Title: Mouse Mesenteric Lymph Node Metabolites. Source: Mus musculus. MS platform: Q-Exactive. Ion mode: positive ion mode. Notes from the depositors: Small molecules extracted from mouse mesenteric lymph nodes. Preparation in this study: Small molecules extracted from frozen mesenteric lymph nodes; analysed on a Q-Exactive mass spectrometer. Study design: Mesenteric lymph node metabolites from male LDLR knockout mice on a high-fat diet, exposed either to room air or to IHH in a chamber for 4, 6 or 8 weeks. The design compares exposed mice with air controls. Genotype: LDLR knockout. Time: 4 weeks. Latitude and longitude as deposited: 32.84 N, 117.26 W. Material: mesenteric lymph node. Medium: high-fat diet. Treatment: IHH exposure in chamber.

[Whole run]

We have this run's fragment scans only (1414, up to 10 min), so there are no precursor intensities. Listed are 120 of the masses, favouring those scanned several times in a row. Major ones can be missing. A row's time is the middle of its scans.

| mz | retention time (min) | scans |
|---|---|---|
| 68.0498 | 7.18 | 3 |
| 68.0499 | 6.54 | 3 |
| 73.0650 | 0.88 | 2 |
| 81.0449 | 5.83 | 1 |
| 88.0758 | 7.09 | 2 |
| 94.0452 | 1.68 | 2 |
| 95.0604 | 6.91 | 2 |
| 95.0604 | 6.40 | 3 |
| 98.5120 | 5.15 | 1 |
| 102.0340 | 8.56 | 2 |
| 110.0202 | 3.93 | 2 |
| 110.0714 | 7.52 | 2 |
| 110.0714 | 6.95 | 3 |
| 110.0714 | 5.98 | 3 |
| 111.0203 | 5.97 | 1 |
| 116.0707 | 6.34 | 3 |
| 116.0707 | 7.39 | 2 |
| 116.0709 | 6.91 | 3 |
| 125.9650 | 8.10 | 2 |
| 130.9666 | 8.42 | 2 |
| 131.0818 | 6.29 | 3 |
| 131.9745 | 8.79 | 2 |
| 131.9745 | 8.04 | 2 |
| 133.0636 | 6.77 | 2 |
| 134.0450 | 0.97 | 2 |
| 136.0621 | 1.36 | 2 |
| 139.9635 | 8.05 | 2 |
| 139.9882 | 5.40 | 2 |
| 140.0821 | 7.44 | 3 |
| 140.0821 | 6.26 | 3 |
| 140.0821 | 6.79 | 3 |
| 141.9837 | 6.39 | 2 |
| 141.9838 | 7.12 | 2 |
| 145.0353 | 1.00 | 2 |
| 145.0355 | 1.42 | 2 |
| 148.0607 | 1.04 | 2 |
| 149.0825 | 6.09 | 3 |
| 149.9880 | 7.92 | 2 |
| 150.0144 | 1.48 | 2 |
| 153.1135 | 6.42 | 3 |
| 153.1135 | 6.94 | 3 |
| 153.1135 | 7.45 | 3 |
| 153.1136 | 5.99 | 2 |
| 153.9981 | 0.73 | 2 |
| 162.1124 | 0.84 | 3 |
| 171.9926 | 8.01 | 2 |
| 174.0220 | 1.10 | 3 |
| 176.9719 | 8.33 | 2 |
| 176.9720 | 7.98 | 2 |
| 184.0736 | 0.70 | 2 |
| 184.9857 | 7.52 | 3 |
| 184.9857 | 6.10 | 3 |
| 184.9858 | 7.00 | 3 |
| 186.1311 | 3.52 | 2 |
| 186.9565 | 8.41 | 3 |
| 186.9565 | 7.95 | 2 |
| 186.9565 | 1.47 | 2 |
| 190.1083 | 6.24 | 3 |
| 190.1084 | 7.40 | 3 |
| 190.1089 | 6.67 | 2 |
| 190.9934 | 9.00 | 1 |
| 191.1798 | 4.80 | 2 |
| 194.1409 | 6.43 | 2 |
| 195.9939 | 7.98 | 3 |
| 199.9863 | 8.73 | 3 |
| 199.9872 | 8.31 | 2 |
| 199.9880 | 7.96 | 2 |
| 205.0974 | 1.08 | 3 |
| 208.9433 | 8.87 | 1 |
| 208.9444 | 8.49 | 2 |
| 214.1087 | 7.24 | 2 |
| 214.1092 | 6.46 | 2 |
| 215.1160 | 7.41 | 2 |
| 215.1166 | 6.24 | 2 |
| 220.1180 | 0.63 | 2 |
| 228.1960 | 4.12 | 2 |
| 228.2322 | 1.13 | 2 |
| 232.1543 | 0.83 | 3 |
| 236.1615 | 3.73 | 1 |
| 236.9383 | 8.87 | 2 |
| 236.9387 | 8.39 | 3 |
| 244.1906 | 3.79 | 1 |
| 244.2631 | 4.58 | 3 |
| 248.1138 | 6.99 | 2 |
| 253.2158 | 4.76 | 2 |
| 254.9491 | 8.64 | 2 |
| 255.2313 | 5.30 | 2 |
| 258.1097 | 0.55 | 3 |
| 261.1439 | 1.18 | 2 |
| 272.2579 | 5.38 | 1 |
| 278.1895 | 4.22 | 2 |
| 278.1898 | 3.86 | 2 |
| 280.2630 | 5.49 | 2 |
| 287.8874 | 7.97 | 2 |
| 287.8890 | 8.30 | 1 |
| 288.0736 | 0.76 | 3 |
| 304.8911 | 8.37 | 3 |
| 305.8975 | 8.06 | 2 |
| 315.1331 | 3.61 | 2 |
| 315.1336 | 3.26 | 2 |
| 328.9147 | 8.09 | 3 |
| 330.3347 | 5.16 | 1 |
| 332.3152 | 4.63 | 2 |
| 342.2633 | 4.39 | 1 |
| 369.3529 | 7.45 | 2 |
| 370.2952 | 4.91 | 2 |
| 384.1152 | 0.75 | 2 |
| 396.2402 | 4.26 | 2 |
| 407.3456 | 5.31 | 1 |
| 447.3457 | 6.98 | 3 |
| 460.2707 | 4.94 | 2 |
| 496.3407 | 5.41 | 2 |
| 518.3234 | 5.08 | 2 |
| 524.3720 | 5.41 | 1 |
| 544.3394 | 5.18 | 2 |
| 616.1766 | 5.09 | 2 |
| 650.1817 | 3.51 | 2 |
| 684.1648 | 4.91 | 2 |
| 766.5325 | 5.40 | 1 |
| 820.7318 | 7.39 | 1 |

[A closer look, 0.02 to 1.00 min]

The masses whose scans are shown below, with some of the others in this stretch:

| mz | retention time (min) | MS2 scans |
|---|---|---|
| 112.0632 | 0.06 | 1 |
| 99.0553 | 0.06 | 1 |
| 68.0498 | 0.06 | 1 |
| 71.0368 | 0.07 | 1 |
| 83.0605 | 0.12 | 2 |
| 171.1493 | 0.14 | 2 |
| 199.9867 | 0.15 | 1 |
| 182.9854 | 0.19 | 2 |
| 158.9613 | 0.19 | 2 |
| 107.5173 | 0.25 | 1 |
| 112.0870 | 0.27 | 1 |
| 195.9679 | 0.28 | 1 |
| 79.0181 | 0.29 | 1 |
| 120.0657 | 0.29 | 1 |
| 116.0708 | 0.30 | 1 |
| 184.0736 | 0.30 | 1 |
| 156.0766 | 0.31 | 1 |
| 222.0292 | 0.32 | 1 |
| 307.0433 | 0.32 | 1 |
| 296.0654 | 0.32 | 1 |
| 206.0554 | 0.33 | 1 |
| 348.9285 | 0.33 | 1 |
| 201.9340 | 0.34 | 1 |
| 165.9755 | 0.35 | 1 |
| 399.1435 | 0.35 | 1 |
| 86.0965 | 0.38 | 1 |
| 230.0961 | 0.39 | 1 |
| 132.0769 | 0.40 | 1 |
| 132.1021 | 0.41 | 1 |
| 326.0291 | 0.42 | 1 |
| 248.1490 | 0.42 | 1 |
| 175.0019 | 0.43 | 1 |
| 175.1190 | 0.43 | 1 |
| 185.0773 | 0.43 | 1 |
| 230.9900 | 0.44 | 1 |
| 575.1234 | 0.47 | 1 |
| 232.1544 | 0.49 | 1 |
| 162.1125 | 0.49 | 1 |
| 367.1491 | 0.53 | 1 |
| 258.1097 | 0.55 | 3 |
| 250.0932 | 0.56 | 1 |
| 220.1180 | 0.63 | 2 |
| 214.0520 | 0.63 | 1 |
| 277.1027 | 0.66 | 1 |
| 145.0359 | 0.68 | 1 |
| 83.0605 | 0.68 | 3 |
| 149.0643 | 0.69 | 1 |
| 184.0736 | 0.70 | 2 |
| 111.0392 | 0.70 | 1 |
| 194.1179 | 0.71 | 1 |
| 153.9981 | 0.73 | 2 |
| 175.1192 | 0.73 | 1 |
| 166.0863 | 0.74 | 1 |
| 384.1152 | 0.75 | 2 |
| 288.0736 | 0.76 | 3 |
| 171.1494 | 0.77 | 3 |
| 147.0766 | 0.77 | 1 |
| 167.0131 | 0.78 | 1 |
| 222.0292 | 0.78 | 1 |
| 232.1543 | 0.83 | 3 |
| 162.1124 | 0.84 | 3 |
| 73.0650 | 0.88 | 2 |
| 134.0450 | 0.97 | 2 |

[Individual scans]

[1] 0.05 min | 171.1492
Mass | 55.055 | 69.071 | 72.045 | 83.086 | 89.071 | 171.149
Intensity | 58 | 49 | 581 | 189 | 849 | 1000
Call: C9H19N2O+; most likely C9H18N2O as [M+H]+. No structure assigned. (p = 0.90).
Assigned peaks: 55.055 C4H7+ (loss of C5H12N2O); 69.071 C5H9+ (loss of C4H10N2O); 72.045 C3H6NO+ (loss of C6H13N); 83.086 C6H11+ (loss of C3H8N2O); 89.071 C3H9N2O+ (loss of C6H10); 171.149 C9H19N2O+ precursor
Ranked candidates for C9H18N2O [M+H]+: 0.17 3-Cyclohexyl-1,1-dimethylurea, CN(C)C(=O)NC1CCCCC1; 0.83 none of these

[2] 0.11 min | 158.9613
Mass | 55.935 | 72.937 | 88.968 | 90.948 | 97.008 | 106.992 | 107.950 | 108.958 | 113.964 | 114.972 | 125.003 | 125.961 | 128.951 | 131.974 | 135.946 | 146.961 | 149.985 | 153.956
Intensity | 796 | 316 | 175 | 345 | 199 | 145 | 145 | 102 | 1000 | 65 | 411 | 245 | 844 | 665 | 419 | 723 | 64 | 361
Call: Reads as inorganic or metal-containing ion. (p = 0.80)

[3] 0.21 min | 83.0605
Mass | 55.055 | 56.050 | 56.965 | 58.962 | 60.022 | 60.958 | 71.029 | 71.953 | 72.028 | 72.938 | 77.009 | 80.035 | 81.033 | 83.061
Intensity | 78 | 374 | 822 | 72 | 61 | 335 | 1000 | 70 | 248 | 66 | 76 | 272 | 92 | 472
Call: Composition C4H7N2+; not identified further. A better scan would help confirm this. Much of the strong signal is not assigned to this ion.

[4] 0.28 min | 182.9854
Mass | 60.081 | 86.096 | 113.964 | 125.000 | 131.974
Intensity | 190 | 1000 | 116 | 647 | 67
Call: Reads as inorganic or metal-containing ion. A better scan would help confirm this. (p = 0.78)

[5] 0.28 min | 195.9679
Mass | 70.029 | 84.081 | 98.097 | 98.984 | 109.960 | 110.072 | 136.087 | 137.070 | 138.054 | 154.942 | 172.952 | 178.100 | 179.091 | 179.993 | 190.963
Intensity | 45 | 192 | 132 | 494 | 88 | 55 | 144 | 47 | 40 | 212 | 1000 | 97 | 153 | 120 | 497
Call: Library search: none. No confident formula.

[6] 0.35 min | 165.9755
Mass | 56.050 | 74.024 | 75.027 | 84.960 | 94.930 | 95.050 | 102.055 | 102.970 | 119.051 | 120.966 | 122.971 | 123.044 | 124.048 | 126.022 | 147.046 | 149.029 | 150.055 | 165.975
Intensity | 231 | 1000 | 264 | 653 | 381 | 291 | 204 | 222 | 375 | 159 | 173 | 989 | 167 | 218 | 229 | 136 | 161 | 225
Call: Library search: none. No confident formula. Neutral losses: HNCO to 122.971.

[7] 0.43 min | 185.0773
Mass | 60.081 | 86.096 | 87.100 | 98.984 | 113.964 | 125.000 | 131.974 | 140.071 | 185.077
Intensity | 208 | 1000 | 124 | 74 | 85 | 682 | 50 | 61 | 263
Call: Composition C5H15NO4P+; not identified further. (p = 0.96) Likely class: Organonitrogen compounds. The selected precursor is its M+1 isotope peak.

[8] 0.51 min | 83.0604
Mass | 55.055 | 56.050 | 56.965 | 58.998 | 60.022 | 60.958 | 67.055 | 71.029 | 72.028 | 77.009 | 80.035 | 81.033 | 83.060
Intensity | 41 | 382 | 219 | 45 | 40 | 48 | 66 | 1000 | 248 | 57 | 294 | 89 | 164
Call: Composition C4H7N2+; not identified further. Possibly formed in the source. Much of the strong signal is not assigned to this ion.

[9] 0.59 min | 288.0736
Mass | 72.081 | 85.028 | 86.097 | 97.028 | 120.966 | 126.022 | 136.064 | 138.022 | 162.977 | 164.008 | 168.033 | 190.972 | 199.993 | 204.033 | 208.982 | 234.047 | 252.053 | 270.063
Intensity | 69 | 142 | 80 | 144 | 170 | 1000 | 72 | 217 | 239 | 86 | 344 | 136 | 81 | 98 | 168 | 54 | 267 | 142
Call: C8H18NO8S+; most likely C8H17NO8S as [M+H]+. No structure assigned. A better scan would help confirm this. (p = 0.87).
Assigned peaks: 72.081 C4H10N+; 85.028 C4H5O2+; 86.097 C5H12N+; 97.028 C5H5O2+; 126.022 C2H8NO3S+ (loss of C6H10O5); 138.022 C3H8NO3S+ (loss of C5H10O5); 168.033 C4H10NO4S+ (loss of C4H8O4); 204.033 C7H10NO4S+; 252.053 C8H14NO6S+ (loss of 2 H2O); 270.063 C8H16NO7S+ (loss of H2O)
Ranked candidates for C8H17NO8S [M+H]+: 0.19 O=C(CNCCS(=O)(=O)O)C(O)C(O)C(O)CO; 0.10 O=CC(NCCS(=O)(=O)O)C(O)C(O)C(O)CO (in silico); 0.71 none of these

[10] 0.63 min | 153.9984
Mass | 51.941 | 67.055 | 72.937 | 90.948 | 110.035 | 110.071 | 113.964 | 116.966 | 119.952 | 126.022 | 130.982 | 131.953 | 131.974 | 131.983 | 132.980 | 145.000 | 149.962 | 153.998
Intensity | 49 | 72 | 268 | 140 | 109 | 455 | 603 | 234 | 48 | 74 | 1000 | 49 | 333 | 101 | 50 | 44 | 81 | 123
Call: Reads as inorganic or metal-containing ion. (p = 0.80)

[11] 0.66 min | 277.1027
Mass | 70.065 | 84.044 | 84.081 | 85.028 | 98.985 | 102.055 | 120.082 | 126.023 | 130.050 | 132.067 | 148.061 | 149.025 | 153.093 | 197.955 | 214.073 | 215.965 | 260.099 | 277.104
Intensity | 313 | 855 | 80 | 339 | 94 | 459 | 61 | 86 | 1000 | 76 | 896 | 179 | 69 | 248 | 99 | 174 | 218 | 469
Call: Tentatively .gamma.-Glutamyl-L-glutamic Acid, NC(CCC(=O)NC(CCC(=O)O)C(=O)O)C(=O)O (C10H16N2O7, [M+H]+). (p = 0.67). Likely class: Carboxylic acids and derivatives.
Assigned peaks: 70.065 C4H8N+; 84.044 C4H6NO+ (loss of C6H11NO6); 84.081 C5H10N+ (loss of C5H7NO7); 85.028 C4H5O2+ (loss of C6H12N2O5); 102.055 C4H8NO2+ (loss of C6H9NO5); 120.082 C8H10N+ (loss of C2H7NO7); 130.050 C5H8NO3+ (loss of C5H9NO4); 132.067 C5H10NO3+ (loss of C5H7NO4); 148.061 C5H10NO4+ (loss of C5H7NO3); 260.099 C10H16N2O6+•; 277.104 C10H17N2O7+ precursor
Ranked candidates for C10H16N2O7 [M+H]+: 0.67 .gamma.-Glutamyl-L-glutamic Acid, NC(CCC(=O)NC(CCC(=O)O)C(=O)O)C(=O)O; 0.10 Glu-glu, NC(CCC(=O)O)C(=O)NC(CCC(=O)O)C(=O)O; 0.23 none of these

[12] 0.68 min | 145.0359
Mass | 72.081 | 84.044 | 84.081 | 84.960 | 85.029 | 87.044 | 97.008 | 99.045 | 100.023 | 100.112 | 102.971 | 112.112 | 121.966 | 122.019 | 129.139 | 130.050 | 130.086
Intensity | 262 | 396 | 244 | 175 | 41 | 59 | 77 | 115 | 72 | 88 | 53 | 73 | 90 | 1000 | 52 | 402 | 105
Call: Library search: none. No confident formula. Small ions: 87.044 C4H7O2+, 84.044 C4H6NO+. Commonly read as 84.044 (glutamate or glutamine fragment), though other structures fit.

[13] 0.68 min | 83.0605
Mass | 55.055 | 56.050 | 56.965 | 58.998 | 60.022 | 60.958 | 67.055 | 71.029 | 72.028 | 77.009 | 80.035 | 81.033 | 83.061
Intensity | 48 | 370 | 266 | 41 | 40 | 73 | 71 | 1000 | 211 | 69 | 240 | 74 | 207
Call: Composition C4H7N2+; not identified further. Possibly formed in the source. Much of the strong signal is not assigned to this ion.

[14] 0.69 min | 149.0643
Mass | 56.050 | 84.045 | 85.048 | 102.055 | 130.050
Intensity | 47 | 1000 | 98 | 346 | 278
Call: Likely glutamic acid, NC(CCC(=O)O)C(=O)O (C5H9NO4, [M+H]+). (p = 0.83) Likely class: Carboxylic acids and derivatives. The selected precursor is its M+1 isotope peak.

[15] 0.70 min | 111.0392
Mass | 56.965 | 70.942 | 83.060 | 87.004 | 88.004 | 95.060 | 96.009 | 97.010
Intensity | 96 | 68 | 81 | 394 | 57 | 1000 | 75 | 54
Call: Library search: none. No confident formula.

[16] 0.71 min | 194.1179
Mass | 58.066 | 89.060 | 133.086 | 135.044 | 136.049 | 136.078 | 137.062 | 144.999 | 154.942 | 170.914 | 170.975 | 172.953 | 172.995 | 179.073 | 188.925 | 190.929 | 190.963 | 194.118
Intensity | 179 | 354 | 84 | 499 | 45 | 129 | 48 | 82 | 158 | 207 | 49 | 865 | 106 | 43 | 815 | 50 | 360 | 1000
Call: Best ion formula, uncertain: C11H16NO2+. A better scan would help confirm this. Much of the strong signal is not assigned to this ion.

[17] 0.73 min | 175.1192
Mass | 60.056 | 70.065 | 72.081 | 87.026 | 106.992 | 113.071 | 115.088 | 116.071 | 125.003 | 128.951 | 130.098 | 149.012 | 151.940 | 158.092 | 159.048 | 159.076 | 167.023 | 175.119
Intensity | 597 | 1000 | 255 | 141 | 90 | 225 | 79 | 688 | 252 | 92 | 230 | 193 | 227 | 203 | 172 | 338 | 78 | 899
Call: Likely Arginine, NC(N)=NCCCC(N)C(=O)O (C6H14N4O2, [M+H]+). (p = 0.80). Likely class: Carboxylic acids and derivatives.
Assigned peaks: 70.065 C4H8N+ (loss of C2H7N3O2); 72.081 C4H10N+ (loss of C2H5N3O2); 113.071 C5H9N2O+ (loss of CH6N2O); 116.071 C5H10NO2+ (piece *CCCC(N)C(=O)O); 130.098 C5H12N3O+ (loss of CH3NO); 158.092 C6H12N3O2+ (loss of NH3); 175.119 C6H15N4O2+ precursor
Ranked candidates for C6H14N4O2 [M+H]+: 0.80 Arginine, NC(N)=NCCCC(N)C(=O)O; 0.20 none of these

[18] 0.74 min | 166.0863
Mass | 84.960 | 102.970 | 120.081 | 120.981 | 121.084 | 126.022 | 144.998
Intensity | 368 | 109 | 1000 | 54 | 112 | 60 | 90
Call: Likely Phenylalanine, NC(Cc1ccccc1)C(=O)O (C9H11NO2, [M+H]+). (p = 0.82).
Assigned peaks: 120.081 C8H10N+ phenylalanine immonium
Ranked candidates for C9H11NO2 [M+H]+: 0.82 Phenylalanine, NC(Cc1ccccc1)C(=O)O; 0.18 none of these

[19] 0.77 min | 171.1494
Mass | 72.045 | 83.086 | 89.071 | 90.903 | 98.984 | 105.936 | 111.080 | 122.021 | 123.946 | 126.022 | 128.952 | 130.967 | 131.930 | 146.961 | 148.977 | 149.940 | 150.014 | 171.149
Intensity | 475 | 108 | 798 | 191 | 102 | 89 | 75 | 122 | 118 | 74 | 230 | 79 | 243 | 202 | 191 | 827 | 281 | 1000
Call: C9H19N2O+; most likely C9H18N2O as [M+H]+. No structure assigned. Much of the strong signal is not assigned to this ion.

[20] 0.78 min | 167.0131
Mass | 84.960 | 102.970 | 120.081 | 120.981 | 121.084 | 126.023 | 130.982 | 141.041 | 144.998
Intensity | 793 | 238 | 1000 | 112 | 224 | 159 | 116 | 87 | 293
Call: Likely calcium adduct ion: CaC5H7N2O2+. A better scan would help confirm this. (p = 0.84)

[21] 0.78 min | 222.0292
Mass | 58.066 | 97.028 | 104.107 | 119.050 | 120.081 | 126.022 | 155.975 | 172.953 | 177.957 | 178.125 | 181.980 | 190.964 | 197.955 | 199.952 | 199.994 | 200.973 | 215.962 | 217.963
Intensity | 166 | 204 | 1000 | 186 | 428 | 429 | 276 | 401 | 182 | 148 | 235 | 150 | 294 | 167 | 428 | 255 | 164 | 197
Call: C5H14KNO4P+; most likely C5H14NO4P as [M+K]+. No structure assigned. Much of the strong signal is not assigned to this ion.

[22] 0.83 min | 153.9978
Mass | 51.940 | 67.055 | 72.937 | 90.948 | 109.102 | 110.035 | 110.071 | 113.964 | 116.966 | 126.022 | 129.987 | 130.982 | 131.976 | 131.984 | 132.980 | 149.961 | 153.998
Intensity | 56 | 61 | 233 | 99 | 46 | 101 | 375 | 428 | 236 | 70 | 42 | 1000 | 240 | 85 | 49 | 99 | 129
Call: Reads as inorganic or metal-containing ion. (p = 0.80)

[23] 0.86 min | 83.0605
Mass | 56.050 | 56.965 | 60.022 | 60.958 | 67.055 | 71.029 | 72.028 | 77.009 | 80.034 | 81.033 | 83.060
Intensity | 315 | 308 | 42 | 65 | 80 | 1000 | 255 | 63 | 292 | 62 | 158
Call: Composition C4H7N2+; not identified further. Possibly formed in the source. Much of the strong signal is not assigned to this ion.

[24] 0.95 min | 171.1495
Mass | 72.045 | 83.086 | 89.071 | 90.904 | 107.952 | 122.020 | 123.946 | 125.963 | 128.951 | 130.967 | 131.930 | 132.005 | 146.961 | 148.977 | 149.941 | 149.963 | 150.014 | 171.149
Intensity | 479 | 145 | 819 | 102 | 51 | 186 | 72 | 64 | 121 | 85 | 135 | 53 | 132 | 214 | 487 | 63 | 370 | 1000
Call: Composition C9H19N2O+; not identified further. A better scan would help confirm this.

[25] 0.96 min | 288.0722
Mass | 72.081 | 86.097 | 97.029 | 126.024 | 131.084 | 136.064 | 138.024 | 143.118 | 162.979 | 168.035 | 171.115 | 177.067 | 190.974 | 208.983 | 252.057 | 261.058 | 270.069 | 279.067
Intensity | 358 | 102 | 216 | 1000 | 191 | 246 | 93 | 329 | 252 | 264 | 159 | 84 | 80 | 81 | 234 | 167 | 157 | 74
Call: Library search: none. No confident formula. Small ions: 97.029 C5H5O2+, 86.097 C5H12N+, 72.081 C4H10N+.

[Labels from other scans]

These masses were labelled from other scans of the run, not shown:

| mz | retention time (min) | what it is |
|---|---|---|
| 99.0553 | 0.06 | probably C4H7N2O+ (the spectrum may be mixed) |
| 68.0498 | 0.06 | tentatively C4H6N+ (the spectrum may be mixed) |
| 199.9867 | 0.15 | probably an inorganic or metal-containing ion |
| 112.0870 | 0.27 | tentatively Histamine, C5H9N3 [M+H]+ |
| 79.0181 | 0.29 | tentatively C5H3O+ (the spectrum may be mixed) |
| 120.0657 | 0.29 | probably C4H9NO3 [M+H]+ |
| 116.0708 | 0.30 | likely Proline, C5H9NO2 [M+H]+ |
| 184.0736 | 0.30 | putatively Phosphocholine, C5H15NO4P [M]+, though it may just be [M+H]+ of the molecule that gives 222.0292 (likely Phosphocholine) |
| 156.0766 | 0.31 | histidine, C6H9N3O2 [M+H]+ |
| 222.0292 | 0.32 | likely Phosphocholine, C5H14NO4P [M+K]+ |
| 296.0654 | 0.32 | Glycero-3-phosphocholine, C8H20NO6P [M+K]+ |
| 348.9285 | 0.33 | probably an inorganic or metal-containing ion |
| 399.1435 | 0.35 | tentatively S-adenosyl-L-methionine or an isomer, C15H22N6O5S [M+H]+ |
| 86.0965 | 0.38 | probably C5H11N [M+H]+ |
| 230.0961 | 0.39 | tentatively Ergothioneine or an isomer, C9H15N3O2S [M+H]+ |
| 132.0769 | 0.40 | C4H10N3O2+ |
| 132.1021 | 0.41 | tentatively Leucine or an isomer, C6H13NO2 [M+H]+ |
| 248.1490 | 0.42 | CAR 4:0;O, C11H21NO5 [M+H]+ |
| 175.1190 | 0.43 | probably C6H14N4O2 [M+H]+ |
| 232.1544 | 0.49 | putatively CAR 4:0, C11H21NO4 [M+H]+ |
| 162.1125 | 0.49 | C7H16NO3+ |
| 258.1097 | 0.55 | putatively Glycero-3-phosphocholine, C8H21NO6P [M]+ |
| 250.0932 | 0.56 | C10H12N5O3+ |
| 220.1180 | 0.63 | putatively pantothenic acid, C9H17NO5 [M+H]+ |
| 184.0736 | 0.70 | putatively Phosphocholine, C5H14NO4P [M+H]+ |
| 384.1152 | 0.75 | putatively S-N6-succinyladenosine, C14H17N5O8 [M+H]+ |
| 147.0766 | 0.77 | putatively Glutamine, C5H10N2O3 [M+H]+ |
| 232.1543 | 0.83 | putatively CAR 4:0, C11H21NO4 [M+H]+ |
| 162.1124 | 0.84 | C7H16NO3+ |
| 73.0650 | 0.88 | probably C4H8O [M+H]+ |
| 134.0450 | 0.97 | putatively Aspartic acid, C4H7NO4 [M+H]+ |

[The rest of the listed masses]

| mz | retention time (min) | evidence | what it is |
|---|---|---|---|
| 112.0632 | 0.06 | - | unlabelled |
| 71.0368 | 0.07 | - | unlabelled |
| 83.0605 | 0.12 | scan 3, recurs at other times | probably C4H7N2+ (the spectrum may be mixed) (perhaps background, or a peak's tail) |
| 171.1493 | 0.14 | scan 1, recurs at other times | probably C9H18N2O [M+H]+ (perhaps background, or a peak's tail) |
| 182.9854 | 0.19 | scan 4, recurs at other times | probably an inorganic or metal-containing ion (perhaps background, or a peak's tail) |
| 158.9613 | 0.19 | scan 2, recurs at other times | probably an inorganic or metal-containing ion (perhaps background, or a peak's tail) |
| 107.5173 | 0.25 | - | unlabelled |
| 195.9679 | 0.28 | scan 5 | unlabelled |
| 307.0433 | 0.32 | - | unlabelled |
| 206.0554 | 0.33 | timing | probably [M+Na]+ of the molecule that gives 222.0292 (likely Phosphocholine) |
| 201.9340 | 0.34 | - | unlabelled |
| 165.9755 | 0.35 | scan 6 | unlabelled |
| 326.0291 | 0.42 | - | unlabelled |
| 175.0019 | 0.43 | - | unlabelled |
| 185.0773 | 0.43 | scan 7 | perhaps an isotope peak of C5H15NO4P+ |
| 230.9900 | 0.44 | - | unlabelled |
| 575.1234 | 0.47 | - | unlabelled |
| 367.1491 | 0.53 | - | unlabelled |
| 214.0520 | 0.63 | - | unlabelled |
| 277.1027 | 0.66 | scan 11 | tentatively .gamma.-Glutamyl-L-glutamic Acid, C10H16N2O7 [M+H]+ |
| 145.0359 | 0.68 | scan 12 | unlabelled |
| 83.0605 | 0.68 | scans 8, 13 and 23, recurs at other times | probably C4H7N2+ (the spectrum may be mixed) (perhaps background, or a peak's tail) |
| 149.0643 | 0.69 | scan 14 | perhaps an isotope peak of C5H10NO4+ |
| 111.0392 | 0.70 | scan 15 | unlabelled |
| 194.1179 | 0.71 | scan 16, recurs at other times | tentatively C11H16NO2+ (the spectrum may be mixed) (perhaps background, or a peak's tail) |
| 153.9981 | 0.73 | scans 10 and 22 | probably an inorganic or metal-containing ion |
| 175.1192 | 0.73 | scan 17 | likely Arginine, C6H14N4O2 [M+H]+ |
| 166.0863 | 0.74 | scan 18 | likely Phenylalanine, C9H11NO2 [M+H]+ |
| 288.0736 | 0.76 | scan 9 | probably C8H17NO8S [M+H]+ |
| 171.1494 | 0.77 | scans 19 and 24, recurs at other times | probably C9H18N2O [M+H]+ (the spectrum may be mixed) (perhaps background, or a peak's tail) |
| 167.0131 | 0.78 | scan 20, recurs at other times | probably a calcium adduct ion (perhaps background, or a peak's tail) |
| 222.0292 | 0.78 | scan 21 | probably C5H14NO4P [M+K]+ (the spectrum may be mixed) |

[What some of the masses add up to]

- At 0.32 min, 2 masses probably come from one molecule, likely Phosphocholine (C5H14NO4P): 222.0292 [M+K]+ and 206.0554 [M+Na]+.